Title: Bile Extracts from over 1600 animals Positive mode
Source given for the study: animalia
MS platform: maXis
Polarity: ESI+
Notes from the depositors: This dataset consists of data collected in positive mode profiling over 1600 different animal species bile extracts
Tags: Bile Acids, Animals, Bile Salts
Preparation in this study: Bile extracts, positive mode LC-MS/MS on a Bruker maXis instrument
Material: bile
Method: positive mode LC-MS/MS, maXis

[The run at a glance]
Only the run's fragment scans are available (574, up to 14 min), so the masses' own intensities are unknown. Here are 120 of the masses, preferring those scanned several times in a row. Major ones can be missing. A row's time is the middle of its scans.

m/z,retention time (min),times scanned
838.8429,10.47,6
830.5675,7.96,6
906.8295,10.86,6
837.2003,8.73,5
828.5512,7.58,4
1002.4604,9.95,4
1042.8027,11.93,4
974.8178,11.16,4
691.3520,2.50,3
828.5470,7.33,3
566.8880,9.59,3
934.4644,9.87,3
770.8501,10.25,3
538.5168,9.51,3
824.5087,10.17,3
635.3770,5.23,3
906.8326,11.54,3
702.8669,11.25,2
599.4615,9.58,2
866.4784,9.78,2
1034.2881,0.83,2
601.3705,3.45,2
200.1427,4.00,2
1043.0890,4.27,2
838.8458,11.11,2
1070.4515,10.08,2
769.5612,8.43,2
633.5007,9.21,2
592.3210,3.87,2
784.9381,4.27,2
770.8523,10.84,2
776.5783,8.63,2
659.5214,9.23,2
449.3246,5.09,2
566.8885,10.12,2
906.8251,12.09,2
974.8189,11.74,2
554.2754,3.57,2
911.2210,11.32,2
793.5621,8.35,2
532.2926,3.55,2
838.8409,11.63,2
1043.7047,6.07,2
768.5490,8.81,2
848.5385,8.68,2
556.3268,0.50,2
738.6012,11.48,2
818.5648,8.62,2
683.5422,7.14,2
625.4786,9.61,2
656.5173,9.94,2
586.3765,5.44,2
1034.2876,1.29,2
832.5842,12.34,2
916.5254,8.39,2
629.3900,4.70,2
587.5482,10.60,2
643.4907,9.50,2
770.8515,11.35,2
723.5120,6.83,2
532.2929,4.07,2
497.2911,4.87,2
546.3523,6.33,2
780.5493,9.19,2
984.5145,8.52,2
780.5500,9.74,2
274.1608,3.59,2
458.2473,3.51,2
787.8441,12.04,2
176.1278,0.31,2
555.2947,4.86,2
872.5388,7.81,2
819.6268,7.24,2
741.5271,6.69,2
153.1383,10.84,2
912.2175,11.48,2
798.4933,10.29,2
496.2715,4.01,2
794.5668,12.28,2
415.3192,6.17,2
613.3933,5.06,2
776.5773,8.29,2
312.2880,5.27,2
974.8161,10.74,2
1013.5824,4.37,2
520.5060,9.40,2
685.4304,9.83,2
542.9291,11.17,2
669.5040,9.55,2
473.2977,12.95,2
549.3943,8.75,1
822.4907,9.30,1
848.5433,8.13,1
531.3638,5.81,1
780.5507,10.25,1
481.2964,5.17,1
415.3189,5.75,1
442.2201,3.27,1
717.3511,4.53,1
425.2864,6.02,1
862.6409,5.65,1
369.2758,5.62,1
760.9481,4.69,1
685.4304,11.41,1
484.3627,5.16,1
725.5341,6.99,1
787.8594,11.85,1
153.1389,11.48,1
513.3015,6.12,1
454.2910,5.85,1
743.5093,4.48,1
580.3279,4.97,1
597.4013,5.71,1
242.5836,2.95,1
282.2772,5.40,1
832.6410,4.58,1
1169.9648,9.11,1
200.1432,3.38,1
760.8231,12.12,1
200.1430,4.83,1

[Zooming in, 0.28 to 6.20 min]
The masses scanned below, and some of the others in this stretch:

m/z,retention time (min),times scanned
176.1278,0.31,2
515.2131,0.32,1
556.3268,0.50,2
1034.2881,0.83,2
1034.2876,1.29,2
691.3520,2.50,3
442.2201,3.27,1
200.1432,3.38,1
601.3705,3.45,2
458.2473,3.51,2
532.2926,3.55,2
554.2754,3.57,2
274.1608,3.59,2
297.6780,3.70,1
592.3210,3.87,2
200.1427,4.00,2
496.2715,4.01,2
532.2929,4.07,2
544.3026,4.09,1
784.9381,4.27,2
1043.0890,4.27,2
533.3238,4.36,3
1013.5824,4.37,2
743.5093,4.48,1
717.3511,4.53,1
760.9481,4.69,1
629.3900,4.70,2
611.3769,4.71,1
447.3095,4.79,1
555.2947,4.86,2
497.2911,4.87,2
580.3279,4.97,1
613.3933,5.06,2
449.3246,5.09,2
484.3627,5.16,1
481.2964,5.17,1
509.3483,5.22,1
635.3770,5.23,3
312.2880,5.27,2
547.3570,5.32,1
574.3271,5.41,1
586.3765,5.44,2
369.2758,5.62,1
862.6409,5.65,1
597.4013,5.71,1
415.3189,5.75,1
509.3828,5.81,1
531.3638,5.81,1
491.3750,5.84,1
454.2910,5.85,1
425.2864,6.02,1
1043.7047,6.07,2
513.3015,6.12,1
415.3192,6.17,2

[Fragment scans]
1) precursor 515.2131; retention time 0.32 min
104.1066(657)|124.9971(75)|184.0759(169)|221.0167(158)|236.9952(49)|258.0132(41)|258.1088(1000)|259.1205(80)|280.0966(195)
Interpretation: Ion formula C16H41N2O12P2+; adduct and structure open. Estimated probability 0.95. Likely class: Glycerophospholipids.
Peak formulas, by exact mass: m/z 258.1088 C8H21NO6P+; m/z 124.9971 C4HN2O3+; m/z 104.1066 C5H14NO+

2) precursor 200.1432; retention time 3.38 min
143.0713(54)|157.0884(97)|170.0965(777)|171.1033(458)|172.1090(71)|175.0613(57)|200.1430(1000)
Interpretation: Ion C14H18N+, likely [M+H]+ of C14H17N; structure open. Estimated probability 0.98. Likely class: Quinolines and derivatives.
Peak formulas, by exact mass: m/z 200.1430 C14H18N+ (precursor); m/z 170.0965 C12H12N+ loss of C2H6

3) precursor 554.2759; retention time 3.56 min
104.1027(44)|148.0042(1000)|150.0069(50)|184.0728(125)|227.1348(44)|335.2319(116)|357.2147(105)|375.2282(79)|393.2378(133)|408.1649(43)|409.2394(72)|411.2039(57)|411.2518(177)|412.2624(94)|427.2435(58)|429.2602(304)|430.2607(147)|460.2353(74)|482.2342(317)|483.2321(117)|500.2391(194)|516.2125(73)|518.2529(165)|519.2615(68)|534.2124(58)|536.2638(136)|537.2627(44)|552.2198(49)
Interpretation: Ion C26H45NNaO8S+, likely [M+Na]+ of C26H45NO8S; structure open. Estimated probability 0.92.
Chance of each structure for C26H45NO8S [M+Na]+: CC(CCC(=O)NCCS(=O)(=O)O)C1CCC2C3C(O)C(O)C4CC(O)CCC4(C)C3CC(O)C12C (in silico): 0.08; CC(CCC(=O)NCCS(=O)(=O)O)C1CCC2C3C(O)CC4C(O)C(O)CCC4(C)C3CC(O)C12C: 0.04; something else: 0.88
Peak formulas, by exact mass: m/z 536.2638 C26H43NNaO7S+ loss of H2O; m/z 411.2039 C18H35O8S+; m/z 148.0042 C2H7NNaO3S+

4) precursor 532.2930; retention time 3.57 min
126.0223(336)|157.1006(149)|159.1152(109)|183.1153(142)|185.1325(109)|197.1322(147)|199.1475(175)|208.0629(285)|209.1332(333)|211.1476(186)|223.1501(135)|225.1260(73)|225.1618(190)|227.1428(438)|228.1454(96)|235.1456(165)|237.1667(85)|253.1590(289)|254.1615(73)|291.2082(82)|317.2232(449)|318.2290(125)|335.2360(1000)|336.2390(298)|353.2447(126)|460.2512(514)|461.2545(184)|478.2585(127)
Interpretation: Appears at about the same time as scan 3, and together they fit one molecule, C26H45NO8S, as [M+Na]+ there and [M+H]+ here. That would make the ion C26H46NO8S+.
Chance of each structure for C26H45NO8S [M+H]+: CC(CCC(=O)NCCS(=O)(=O)O)C1CCC2(O)C3C(O)CC4CC(O)CC(O)C4(C)C3CCC12C: 0.04; CC(CCC(=O)NCCS(=O)(=O)O)C1CCC2C3C(O)C(O)C4CC(O)CCC4(C)C3CC(O)C12C (in silico): 0.03; CC(CCC(=O)NCCS(=O)(=O)O)C1CCC2C3C(O)CC4CC(O)CC(O)C4(C)C3CC(O)C12C (in silico): 0.03; something else: 0.90
Peak formulas, by exact mass: m/z 478.2585 C26H40NO5S+ loss of 3 H2O; m/z 460.2512 C26H38NO4S+; m/z 353.2447 C24H33O2+; m/z 335.2360 C24H31O+; m/z 317.2232 C24H29+; m/z 291.2082 C22H27+; m/z 253.1590 C18H21O+; m/z 237.1667 C15H25S+; m/z 235.1456 C18H19+; m/z 227.1428 C16H19O+; m/z 225.1618 C17H21+; m/z 225.1260 C16H17O+; m/z 223.1501 C14H23S+; m/z 211.1476 C16H19+; m/z 209.1332 C16H17+; m/z 208.0629 C7H14NO4S+; m/z 199.1475 C15H19+; m/z 197.1322 C15H17+; m/z 185.1325 C14H17+; m/z 183.1153 C14H15+; m/z 159.1152 C12H15+; m/z 157.1006 C12H13+; m/z 126.0223 C2H8NO3S+

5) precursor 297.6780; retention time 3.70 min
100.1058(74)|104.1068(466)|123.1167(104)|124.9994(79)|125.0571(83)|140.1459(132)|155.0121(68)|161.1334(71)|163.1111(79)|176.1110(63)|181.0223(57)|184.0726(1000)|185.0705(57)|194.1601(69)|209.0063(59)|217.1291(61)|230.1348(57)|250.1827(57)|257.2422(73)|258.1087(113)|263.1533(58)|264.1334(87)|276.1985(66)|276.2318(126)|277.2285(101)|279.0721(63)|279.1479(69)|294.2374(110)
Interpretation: No confident match or formula.

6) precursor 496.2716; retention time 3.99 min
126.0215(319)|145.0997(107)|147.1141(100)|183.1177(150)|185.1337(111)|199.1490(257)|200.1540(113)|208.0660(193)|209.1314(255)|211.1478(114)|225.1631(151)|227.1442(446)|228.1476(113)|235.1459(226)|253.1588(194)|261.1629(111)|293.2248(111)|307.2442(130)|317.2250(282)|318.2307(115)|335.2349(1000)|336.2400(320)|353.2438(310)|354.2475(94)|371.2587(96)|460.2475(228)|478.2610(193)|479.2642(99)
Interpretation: Ion formula C26H42NO6S+; adduct and structure open. Estimated probability 1.00.
Peak formulas, by exact mass: m/z 478.2610 C26H40NO5S+ loss of H2O; m/z 460.2475 C26H38NO4S+ loss of 2 H2O; m/z 353.2438 C24H33O2+; m/z 335.2349 C24H31O+; m/z 317.2250 C24H29+; m/z 307.2442 C20H35S+; m/z 293.2248 C22H29+; m/z 261.1629 C20H21+; m/z 253.1588 C18H21O+; m/z 235.1459 C18H19+; m/z 225.1631 C17H21+; m/z 211.1478 C16H19+; m/z 209.1314 C16H17+; m/z 199.1490 C15H19+; m/z 185.1337 C11H21S+; m/z 183.1177 C14H15+; m/z 145.0997 C11H13+; m/z 126.0215 C2H8NO3S+

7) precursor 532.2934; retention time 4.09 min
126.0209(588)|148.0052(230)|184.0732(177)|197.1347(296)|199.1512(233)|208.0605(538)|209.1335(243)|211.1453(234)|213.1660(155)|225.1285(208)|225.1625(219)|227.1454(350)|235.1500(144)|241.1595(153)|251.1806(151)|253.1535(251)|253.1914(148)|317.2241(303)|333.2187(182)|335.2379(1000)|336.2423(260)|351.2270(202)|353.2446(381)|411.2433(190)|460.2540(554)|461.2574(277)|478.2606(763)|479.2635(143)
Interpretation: Ion formula C26H46NO8S+; adduct and structure open. Estimated probability 1.00.
Peak formulas, by exact mass: m/z 478.2606 C26H40NO5S+ loss of 3 H2O; m/z 461.2574 C23H41O7S+ loss of C3H5NO; m/z 460.2540 C26H38NO4S+; m/z 353.2446 C24H33O2+; m/z 333.2187 C24H29O+; m/z 317.2241 C24H29+; m/z 235.1500 C15H23S+; m/z 227.1454 C13H23OS+; m/z 225.1625 C17H21+; m/z 213.1660 C13H25S+; m/z 208.0605 C10H10NO4+; m/z 199.1512 C12H23S+; m/z 197.1347 C12H21S+; m/z 148.0052 C4H6NO3S+; m/z 126.0209 C2H8NO3S+

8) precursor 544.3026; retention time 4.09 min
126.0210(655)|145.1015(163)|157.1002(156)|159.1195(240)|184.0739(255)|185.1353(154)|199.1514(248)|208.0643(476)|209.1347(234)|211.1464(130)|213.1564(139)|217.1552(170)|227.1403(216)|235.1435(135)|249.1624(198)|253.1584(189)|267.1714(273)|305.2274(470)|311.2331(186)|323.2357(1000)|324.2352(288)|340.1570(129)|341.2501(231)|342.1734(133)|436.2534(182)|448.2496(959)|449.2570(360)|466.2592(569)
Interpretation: Low-mass fragments fit 145.1015 C11H13+.

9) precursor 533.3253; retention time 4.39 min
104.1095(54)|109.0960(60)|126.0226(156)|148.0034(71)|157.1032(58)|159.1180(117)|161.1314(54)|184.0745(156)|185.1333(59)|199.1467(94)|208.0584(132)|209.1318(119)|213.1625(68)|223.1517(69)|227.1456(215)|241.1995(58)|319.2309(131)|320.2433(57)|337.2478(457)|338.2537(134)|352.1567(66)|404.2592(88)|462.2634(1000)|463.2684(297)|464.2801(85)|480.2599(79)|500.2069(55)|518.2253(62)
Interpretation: Taurocholic acid, CC(CCC(=O)NCCS(=O)(=O)O)C1CCC2C3C(O)CC4CC(O)CCC4(C)C3CC(O)C12C or a close isomer (C26H45NO7S, [M+NH4]+). Estimated probability 0.96.
Chance of each structure for C26H45NO7S [M+NH4]+: Taurocholic acid, CC(CCC(=O)NCCS(=O)(=O)O)C1CCC2C3C(O)CC4CC(O)CCC4(C)C3CC(O)C12C: 0.48; CC(CCC(=O)NCCS(=O)(=O)O)C1CCC2C3(O)CCC4CC(O)CCC4(C)C3CC(O)C12C: 0.15; CC(CCC(=O)NCCS(=O)(=O)O)C1CCC2(O)C3C(O)CC4CC(O)CCC4(C)C3CCC12C: 0.06; CC(CCC(=O)NCCS(=O)(=O)O)C1CCC2C3CC(O)C4CC(O)CCC4(C)C3CC(O)C12C: 0.06; CC1CC(O)CC2CC(O)C3C(CC(O)C4(C)C(C(C)CCC(=O)NCCS(=O)(=O)O)CCC34)C12: 0.05; something else: 0.20
Peak formulas, by exact mass: m/z 404.2592 C24H38NO2S+; m/z 337.2478 C19H33N2O3+; m/z 320.2433 C16H34NO5+; m/z 319.2309 C17H35O3S+; m/z 241.1995 C15H29S+; m/z 227.1456 C13H23OS+; m/z 213.1625 C16H21+; m/z 208.0584 C10H10NO4+; m/z 199.1467 C15H19+; m/z 185.1333 C14H17+; m/z 161.1314 C12H17+; m/z 157.1032 C9H17S+; m/z 126.0226 C2H8NO3S+

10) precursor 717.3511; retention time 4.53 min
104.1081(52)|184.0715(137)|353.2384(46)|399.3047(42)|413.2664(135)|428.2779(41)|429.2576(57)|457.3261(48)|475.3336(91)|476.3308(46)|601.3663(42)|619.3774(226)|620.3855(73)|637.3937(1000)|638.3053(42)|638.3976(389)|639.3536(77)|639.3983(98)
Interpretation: Best ion formula, uncertain: C33H58NaO13S+. Estimated probability 0.54.
Peak formulas, by exact mass: m/z 639.3536 C32H56NaO9S+ loss of CH2O4; m/z 637.3937 C33H58NaO10+ loss of SO3; m/z 619.3774 C33H56NaO9+ loss of H2O4S; m/z 457.3261 C27H46NaO4+; m/z 429.2576 C24H38NaO5+

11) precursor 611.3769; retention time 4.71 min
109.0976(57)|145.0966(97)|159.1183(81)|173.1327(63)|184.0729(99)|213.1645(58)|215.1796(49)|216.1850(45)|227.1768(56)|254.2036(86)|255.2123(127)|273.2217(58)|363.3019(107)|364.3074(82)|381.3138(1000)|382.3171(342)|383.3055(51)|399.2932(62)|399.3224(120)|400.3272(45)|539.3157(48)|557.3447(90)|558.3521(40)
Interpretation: Ion formula C33H55O10+; adduct and structure open. Estimated probability 0.98. Likely class: Steroids and steroid derivatives.
Peak formulas, by exact mass: m/z 557.3447 C33H49O7+ loss of 3 H2O; m/z 539.3157 C29H47O9+ loss of C4H8O; m/z 399.3224 C27H43O2+; m/z 381.3138 C27H41O+; m/z 273.2217 C19H29O+; m/z 227.1768 C17H23+; m/z 215.1796 C16H23+; m/z 213.1645 C16H21+; m/z 173.1327 C13H17+

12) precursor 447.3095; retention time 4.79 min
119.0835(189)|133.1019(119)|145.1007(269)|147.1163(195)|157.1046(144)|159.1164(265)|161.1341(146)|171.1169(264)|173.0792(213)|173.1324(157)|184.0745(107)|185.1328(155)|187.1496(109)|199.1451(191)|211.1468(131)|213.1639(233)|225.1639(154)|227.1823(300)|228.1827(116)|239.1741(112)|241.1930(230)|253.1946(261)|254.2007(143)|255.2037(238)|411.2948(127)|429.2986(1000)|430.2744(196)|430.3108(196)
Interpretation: Ion C27H43O5+, likely [M+H-2H2O]+ of C27H46O7; structure open. Estimated probability 0.83.
Peak formulas, by exact mass: m/z 429.2986 C27H41O4+ loss of H2O; m/z 253.1946 C19H25+; m/z 241.1930 C18H25+; m/z 225.1639 C17H21+; m/z 213.1639 C16H21+; m/z 211.1468 C16H19+; m/z 185.1328 C14H17+; m/z 173.1324 C13H17+; m/z 173.0792 C8H13O4+; m/z 171.1169 C13H15+; m/z 159.1164 C12H15+; m/z 147.1163 C11H15+; m/z 145.1007 C11H13+; m/z 133.1019 C10H13+

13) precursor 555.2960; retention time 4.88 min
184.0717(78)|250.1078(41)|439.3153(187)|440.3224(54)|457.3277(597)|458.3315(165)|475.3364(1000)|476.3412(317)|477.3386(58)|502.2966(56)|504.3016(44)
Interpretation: Ion C27H48NaO8S+, likely [M+Na]+ of C27H48O8S; structure open. Estimated probability 0.96. Likely class: Steroids and steroid derivatives.
Peak formulas, by exact mass: m/z 475.3364 C27H48NaO5+ loss of SO3; m/z 457.3277 C27H46NaO4+ loss of H2O4S

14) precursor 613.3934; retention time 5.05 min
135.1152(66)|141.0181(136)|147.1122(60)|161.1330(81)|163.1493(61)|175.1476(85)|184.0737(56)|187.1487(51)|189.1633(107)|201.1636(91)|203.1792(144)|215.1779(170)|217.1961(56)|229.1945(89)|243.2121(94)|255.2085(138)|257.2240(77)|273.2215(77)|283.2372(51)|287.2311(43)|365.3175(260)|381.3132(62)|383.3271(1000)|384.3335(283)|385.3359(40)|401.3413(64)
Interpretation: Ion C33H57O10+, likely [M+H]+ of C33H56O10; structure open. Estimated probability 0.96.
Peak formulas, by exact mass: m/z 401.3413 C27H45O2+; m/z 383.3271 C27H43O+; m/z 273.2215 C19H29O+; m/z 257.2240 C19H29+; m/z 255.2085 C19H27+; m/z 243.2121 C18H27+; m/z 229.1945 C17H25+; m/z 217.1961 C16H25+; m/z 215.1779 C16H23+; m/z 203.1792 C15H23+; m/z 201.1636 C15H21+; m/z 189.1633 C14H21+; m/z 187.1487 C14H19+; m/z 175.1476 C13H19+; m/z 161.1330 C12H17+; m/z 141.0181 C6H5O4+; m/z 135.1152 C10H15+

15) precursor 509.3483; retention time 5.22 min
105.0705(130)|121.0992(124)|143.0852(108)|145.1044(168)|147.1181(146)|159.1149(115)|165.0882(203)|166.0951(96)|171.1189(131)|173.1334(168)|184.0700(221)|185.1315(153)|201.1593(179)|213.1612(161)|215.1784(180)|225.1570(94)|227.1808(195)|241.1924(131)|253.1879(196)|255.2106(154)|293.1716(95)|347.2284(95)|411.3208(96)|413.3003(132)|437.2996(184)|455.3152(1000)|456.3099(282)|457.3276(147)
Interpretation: Precursor loses 3 H2O to 455.3152. Low-mass fragments fit 143.0852 C11H11+, 105.0705 C8H9+.

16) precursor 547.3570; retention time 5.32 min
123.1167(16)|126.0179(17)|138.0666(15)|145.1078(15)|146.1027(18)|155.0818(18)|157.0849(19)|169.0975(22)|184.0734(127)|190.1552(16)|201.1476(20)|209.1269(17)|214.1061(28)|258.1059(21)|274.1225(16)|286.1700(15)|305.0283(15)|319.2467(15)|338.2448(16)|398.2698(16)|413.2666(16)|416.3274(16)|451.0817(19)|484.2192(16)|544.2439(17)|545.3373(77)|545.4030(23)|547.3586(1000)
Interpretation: Ranked ion formulas (unconfirmed): C27H51N2O9+, score 0.10. Low-mass fragments fit 123.1167 C9H15+.

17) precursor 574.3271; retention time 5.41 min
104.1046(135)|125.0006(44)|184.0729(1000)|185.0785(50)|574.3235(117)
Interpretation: Ion formula C26H54ClNO8P+; adduct and structure open. Estimated probability 0.90.
Chance of each structure for C26H54ClNO8P [M]+: CCCCCCCCC(O)C(Cl)CCCCCCCC(=O)OC(CO)CO[P+]([O-])(O)OCC[N+](C)(C)C: 0.14; something else: 0.86

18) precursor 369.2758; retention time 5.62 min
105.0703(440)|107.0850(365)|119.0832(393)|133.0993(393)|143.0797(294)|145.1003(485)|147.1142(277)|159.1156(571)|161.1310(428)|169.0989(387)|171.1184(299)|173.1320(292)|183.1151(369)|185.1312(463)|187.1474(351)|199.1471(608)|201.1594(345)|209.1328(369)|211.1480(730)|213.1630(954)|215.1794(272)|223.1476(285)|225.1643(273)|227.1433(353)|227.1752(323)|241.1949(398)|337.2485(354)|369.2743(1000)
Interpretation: Ion formula C25H37O2+; adduct and structure open. Estimated probability 1.00. Likely class: Steroids and steroid derivatives.
Peak formulas, by exact mass: m/z 369.2743 C25H37O2+ (precursor); m/z 241.1949 C18H25+; m/z 227.1433 C16H19O+; m/z 225.1643 C17H21+; m/z 223.1476 C17H19+; m/z 215.1794 C16H23+; m/z 213.1630 C16H21+; m/z 211.1480 C16H19+; m/z 209.1328 C16H17+; m/z 199.1471 C15H19+; m/z 187.1474 C14H19+; m/z 185.1312 C14H17+; m/z 183.1151 C14H15+; m/z 173.1320 C13H17+; m/z 161.1310 C12H17+; m/z 159.1156 C12H15+; m/z 145.1003 C11H13+; m/z 107.0850 C8H11+; m/z 105.0703 C8H9+

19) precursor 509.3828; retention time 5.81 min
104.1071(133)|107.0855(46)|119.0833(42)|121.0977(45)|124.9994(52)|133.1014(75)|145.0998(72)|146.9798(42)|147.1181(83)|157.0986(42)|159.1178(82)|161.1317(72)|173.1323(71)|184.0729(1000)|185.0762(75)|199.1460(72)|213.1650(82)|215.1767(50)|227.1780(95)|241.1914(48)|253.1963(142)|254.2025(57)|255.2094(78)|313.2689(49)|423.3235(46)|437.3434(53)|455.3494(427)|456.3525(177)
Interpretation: Precursor loses 3 H2O to 455.3494. Low-mass fragments fit 173.1323 C13H17+, 133.1014 C10H13+, 104.1071 C5H14NO+.

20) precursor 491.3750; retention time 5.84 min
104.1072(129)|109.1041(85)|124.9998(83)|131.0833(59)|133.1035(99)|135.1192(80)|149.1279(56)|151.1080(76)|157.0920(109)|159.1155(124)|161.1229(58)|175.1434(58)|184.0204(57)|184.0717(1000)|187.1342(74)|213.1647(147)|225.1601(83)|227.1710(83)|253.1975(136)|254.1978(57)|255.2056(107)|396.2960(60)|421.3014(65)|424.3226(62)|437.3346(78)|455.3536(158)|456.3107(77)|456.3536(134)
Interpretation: Precursor loses 2 H2O to 455.3536. Low-mass fragments fit 104.1072 C5H14NO+.

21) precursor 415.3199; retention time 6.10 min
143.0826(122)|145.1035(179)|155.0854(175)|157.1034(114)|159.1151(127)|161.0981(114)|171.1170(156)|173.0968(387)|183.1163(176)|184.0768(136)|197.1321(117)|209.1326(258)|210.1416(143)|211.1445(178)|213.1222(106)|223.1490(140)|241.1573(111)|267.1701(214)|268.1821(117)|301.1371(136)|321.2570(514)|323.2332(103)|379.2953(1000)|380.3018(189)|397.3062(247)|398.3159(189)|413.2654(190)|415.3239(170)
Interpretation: Ion formula C27H43O3+; adduct and structure open. Estimated probability 0.98.
Peak formulas, by exact mass: m/z 415.3239 C27H43O3+ (precursor); m/z 397.3062 C27H41O2+ loss of H2O; m/z 379.2953 C27H39O+ loss of 2 H2O; m/z 321.2570 C24H33+; m/z 241.1573 C17H21O+; m/z 223.1490 C17H19+; m/z 209.1326 C16H17+; m/z 197.1321 C15H17+; m/z 183.1163 C14H15+; m/z 173.0968 C12H13O+; m/z 171.1170 C13H15+; m/z 159.1151 C12H15+; m/z 155.0854 C12H11+

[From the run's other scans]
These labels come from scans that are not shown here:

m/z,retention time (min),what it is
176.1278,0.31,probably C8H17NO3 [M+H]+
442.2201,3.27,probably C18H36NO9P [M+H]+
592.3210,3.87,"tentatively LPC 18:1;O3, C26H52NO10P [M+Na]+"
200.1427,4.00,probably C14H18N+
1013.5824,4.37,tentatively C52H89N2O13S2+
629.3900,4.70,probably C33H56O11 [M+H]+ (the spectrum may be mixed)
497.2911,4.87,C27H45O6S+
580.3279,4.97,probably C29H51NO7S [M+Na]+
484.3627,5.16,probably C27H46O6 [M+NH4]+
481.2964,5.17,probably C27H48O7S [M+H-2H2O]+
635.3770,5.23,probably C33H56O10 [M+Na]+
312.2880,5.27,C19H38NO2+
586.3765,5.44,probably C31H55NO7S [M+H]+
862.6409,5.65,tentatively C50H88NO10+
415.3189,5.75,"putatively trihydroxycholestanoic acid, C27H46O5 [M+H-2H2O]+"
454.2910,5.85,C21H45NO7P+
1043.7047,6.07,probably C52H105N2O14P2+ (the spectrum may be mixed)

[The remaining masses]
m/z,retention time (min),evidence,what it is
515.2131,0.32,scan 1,C16H41N2O12P2+
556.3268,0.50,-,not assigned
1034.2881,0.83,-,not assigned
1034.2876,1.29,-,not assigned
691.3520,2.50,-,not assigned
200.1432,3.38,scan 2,probably C14H17N [M+H]+
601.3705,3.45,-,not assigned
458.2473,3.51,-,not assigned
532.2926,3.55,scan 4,probably C26H45NO8S [M+H]+
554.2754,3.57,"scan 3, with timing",probably [M+Na]+ of the molecule that gives 532.2926 (C26H45NO8S)
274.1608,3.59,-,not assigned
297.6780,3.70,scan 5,not assigned
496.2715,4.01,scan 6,C26H42NO6S+
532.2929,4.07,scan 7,C26H46NO8S+
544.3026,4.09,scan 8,not assigned
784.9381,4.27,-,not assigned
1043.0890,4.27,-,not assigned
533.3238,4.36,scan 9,"Taurocholic acid or an isomer, C26H45NO7S [M+NH4]+"
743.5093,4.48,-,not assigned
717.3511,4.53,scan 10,tentatively C33H58NaO13S+
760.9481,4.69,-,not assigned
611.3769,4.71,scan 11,C33H55O10+
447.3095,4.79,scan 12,probably C27H46O7 [M+H-2H2O]+
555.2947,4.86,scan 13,probably C27H48O8S [M+Na]+
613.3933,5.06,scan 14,probably C33H56O10 [M+H]+
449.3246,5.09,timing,probably [M+H-H2O]+ of the molecule that gives 484.3627 (C27H46O6)
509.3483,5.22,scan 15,not assigned
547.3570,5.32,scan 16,not assigned
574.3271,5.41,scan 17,C26H54ClNO8P+
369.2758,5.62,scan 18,C25H37O2+
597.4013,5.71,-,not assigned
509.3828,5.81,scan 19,not assigned
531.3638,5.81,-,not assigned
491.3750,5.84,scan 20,not assigned
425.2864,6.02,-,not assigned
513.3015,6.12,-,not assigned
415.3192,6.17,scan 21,C27H43O3+

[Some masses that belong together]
- At 3.55 min, 2 masses probably come from one molecule, C26H45NO8S: 532.2926 [M+H]+ and 554.2754 [M+Na]+.
- At 5.16 min, 2 masses probably come from one molecule, C27H46O6: 484.3627 [M+NH4]+ and 449.3246 [M+H-H2O]+.